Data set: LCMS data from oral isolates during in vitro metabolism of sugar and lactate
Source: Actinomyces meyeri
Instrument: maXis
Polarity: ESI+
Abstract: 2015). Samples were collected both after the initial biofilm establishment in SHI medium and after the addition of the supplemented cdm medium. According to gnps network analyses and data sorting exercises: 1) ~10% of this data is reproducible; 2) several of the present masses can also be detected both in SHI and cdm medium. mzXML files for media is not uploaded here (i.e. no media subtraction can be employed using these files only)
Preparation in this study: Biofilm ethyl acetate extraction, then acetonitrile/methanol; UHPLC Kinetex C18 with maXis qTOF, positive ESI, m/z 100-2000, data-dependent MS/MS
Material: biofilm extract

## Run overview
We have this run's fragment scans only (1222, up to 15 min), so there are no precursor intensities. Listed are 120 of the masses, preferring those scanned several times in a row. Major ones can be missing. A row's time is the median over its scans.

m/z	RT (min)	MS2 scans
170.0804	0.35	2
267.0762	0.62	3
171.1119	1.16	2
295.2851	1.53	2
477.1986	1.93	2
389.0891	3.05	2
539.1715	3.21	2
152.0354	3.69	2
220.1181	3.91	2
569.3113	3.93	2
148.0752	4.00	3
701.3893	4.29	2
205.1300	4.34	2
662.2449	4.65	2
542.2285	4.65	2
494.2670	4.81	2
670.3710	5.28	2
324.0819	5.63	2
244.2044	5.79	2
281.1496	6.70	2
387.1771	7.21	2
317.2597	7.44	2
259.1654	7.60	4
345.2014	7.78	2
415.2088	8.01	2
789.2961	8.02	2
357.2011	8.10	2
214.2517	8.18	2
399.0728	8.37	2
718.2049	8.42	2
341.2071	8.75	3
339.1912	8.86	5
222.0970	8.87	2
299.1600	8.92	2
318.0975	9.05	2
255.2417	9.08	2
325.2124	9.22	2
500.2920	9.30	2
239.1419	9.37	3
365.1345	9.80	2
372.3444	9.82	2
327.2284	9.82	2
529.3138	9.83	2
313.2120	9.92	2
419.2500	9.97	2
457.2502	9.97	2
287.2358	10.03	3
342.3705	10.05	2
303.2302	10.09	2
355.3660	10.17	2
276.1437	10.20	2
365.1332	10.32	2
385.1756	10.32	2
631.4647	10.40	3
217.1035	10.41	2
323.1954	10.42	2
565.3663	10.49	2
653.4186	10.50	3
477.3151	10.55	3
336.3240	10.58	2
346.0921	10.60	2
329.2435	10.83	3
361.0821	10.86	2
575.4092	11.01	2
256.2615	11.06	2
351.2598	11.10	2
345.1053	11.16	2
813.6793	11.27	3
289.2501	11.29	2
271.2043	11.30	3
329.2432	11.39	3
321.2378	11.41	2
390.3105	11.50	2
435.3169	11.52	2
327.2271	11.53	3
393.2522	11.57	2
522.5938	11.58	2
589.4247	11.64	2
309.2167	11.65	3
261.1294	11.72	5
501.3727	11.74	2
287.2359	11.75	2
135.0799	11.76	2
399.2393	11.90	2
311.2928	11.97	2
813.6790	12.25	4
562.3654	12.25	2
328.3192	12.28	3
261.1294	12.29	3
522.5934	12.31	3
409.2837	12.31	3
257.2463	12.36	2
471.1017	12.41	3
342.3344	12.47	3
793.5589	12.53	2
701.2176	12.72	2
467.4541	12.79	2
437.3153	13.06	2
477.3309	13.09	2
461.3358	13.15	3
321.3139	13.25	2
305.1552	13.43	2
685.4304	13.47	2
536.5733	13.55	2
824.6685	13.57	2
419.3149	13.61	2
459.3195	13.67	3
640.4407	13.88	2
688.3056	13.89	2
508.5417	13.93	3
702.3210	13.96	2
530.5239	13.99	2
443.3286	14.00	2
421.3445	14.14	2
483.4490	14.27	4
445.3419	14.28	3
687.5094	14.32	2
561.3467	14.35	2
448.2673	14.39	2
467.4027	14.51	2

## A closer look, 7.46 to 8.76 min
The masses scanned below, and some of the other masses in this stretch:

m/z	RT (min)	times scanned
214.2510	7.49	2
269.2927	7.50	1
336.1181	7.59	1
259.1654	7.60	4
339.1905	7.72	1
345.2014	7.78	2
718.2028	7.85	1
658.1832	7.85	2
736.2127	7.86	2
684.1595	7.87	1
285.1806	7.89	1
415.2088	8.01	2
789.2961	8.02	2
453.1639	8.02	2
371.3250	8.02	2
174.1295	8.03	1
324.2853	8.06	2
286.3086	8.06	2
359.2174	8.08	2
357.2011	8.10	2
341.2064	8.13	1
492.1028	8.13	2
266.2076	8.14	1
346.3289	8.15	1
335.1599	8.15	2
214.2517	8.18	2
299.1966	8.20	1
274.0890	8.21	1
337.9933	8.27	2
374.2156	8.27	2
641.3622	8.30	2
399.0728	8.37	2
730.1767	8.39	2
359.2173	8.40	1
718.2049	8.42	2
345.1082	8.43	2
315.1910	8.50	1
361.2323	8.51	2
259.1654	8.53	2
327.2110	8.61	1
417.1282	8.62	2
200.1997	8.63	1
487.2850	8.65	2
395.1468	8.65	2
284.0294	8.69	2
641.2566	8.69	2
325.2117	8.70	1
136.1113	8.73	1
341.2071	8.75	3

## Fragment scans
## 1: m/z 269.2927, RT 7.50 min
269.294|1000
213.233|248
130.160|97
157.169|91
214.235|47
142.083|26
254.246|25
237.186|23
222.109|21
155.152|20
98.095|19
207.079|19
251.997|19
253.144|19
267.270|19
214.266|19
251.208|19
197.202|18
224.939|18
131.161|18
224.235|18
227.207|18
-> By mass alone: 157.169 C9H21N2+, 130.160 C8H20N+, 98.095 C6H12N+. No confident formula. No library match.

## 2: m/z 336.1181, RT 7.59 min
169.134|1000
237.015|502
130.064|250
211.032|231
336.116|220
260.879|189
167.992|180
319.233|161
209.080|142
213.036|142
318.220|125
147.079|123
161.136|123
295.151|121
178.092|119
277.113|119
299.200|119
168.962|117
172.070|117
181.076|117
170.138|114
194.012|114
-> Candidate ion formulas, none certain: C16H19FN3O2S+, score 0.81. The first would be C16H18FN3O2S as [M+H]+. If C16H19FN3O2S+: peaks explained: 237.015 C10H6FN2O2S+, 211.032 C9H8FN2OS+, 209.080 C12H14FS+, 167.992 C7H3FNOS+, 147.079 C10H11O+, 130.064 C9H8N+. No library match.

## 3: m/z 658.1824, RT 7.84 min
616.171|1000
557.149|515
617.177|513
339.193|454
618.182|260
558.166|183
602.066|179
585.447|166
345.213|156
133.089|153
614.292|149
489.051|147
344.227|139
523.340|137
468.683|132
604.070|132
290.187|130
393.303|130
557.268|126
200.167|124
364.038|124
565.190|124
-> Precursor loses C2H2O to 616.171. Candidate ion formulas, none certain: C31H32NO15+, score 0.23. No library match.

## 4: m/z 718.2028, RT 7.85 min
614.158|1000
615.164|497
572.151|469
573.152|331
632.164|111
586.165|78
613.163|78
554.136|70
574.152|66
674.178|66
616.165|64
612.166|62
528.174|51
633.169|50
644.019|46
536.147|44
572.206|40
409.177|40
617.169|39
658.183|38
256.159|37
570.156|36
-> Candidate ion formulas, none certain: C33H36NO17+, score 0.22. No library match.

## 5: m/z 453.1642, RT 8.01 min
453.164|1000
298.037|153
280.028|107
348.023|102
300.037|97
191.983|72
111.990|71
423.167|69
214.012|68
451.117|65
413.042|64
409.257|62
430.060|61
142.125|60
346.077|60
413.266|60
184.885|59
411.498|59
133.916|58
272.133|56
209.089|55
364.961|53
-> Ion formula probably C22H31KNaO6+. Another ion of the same compound would help confirm this.

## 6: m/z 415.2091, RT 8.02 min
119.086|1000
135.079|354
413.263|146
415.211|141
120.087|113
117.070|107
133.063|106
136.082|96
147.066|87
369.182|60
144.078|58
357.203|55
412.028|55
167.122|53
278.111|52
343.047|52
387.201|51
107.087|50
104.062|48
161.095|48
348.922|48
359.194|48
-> C22H32NaO6+; most likely C22H32O6 as [M+Na]+. No structure assigned.
Annotated peaks: 117.070: C9H9+; 119.086: C9H11+; 147.066: C6H11O4+; 161.095: C11H13O+; 415.211: C22H32NaO6+ (precursor)

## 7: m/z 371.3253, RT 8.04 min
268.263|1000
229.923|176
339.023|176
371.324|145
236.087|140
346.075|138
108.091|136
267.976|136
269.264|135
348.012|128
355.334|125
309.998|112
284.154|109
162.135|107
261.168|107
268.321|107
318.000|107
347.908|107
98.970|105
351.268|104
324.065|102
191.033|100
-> Ion formula probably C21H43N2O3+. This scan alone may not settle the call. Much of the strong signal is not assigned to this ion.

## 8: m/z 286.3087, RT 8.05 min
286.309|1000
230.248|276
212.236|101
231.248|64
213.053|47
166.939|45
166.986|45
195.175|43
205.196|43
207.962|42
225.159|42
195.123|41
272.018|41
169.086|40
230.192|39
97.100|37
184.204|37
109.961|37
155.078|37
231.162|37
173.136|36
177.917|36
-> Ion formula probably C18H40NO+. This scan alone may not settle the call.

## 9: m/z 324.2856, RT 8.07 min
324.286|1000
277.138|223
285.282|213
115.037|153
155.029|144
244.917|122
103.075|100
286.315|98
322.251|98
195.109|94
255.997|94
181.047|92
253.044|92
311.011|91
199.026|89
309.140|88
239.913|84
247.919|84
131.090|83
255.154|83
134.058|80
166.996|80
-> Ion formula probably C18H39NNaO2+. Another ion of the same compound would help confirm this.

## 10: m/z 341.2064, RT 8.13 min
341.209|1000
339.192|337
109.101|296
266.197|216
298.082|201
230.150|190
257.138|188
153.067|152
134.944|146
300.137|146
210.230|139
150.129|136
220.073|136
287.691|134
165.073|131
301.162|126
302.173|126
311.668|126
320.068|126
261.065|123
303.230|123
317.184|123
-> Ion formula probably C20H30NaO3+. Another ion of the same compound would help confirm this. Much of the strong signal is not assigned to this ion.

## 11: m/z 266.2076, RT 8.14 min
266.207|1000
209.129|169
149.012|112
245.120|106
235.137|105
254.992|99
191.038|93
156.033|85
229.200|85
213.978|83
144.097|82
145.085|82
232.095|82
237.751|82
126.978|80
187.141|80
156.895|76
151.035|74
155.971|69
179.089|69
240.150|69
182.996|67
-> Ion formula probably C14H29NNaO2+. Another ion of the same compound would help confirm this.

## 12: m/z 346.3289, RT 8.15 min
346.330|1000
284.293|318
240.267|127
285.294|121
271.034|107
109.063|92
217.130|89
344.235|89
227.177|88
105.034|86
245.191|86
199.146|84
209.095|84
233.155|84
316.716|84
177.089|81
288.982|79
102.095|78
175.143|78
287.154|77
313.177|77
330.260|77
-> Ion formula probably C20H44NO3+. This scan alone may not settle the call.

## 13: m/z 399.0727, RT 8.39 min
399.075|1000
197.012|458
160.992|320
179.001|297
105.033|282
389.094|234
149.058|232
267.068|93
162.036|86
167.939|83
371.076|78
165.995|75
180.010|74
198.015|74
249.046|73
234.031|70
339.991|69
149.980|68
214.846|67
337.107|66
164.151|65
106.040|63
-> Precursor loses CO to 371.076. Candidate ion formulas, none certain: C12H19N2O11S+, score 0.09. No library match.

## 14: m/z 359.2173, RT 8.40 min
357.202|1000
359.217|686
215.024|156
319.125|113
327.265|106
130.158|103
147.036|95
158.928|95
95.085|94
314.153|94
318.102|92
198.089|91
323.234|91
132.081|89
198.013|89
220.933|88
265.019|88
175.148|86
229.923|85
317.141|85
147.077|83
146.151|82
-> By mass alone: 130.158 C8H20N+. Candidate ion formulas, none certain: C17H31N2O6+, score 0.18. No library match.

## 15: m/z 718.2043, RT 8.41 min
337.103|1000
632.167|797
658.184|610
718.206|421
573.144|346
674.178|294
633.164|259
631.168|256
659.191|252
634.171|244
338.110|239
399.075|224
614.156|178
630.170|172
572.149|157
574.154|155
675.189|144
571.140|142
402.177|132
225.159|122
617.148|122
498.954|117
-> Precursor loses HNCO to 675.189, C2H4O2 to 658.184. Candidate ion formulas, none certain: C33H36NO17+, score 0.21. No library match.

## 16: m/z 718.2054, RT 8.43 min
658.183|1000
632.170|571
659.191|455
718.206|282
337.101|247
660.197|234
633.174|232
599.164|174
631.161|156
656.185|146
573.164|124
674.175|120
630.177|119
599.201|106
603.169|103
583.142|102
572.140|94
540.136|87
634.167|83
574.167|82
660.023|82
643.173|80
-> Precursor loses C2H4O2 to 658.183. Candidate ion formulas, none certain: C33H36NO17+, score 0.29. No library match.

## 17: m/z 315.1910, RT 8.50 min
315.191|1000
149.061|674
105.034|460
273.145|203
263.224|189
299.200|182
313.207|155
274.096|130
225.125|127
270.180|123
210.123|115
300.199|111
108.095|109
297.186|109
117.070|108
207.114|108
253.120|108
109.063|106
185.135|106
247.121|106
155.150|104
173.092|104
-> No confident formula. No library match.

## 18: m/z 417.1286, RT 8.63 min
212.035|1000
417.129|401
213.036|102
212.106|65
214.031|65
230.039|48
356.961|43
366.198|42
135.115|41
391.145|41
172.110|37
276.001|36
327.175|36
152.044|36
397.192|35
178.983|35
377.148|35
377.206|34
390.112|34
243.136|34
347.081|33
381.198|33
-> Candidate ion formulas, none certain: C15H21N4O10+, score 0.09. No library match.

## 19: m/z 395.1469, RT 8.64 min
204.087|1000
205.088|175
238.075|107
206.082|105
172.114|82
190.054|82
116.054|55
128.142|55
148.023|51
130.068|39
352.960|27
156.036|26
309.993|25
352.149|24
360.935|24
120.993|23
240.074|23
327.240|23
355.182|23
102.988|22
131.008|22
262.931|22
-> By mass alone: 128.142 C8H18N+. Candidate ion formulas, none certain: C19H27N2O3S2+, score 0.08. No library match.

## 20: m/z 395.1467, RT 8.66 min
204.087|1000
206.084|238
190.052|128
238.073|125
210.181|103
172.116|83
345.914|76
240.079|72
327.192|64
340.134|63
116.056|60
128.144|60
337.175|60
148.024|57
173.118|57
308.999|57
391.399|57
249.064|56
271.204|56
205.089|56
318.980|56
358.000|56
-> By mass alone: 128.144 C8H18N+. Candidate ion formulas, none certain: C18H23N2O8+, score 0.13. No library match.

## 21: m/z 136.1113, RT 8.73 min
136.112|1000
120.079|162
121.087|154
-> The ion is C9H14N+. This scan alone may not settle the call.
Annotated peaks: 120.079: C8H10N+; 136.112: C9H14N+ (precursor)

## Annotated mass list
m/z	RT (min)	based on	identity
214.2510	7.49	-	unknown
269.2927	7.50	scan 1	unknown
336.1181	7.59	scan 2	unknown
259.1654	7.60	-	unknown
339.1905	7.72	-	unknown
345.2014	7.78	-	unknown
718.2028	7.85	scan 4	unknown
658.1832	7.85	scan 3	unknown
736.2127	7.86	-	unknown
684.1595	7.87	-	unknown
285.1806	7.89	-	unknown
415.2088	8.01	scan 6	probably C22H32O6 [M+Na]+
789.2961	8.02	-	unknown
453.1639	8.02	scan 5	tentatively C22H31KNaO6+
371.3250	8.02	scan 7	tentatively C21H43N2O3+ (the spectrum may be mixed)
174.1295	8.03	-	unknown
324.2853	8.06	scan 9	tentatively C18H39NNaO2+
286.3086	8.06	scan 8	tentatively C18H40NO+
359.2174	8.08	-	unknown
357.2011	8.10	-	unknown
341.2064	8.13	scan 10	tentatively C20H30NaO3+ (the spectrum may be mixed)
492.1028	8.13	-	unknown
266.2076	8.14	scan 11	tentatively C14H29NNaO2+
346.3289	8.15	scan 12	tentatively C20H44NO3+
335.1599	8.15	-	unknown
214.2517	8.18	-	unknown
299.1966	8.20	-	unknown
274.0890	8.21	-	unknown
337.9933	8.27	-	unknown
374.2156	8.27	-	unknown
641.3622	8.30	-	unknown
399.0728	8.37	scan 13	unknown
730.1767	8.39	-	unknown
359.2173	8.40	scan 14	unknown
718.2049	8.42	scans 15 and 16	unknown
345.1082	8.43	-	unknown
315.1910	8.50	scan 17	unknown
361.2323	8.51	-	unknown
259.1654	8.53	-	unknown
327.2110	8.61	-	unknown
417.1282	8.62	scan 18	unknown
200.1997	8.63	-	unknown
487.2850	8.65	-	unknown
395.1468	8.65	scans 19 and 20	unknown
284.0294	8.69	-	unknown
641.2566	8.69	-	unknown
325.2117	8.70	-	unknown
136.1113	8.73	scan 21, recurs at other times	probably C9H14N+ (perhaps background, or a peak's tail)
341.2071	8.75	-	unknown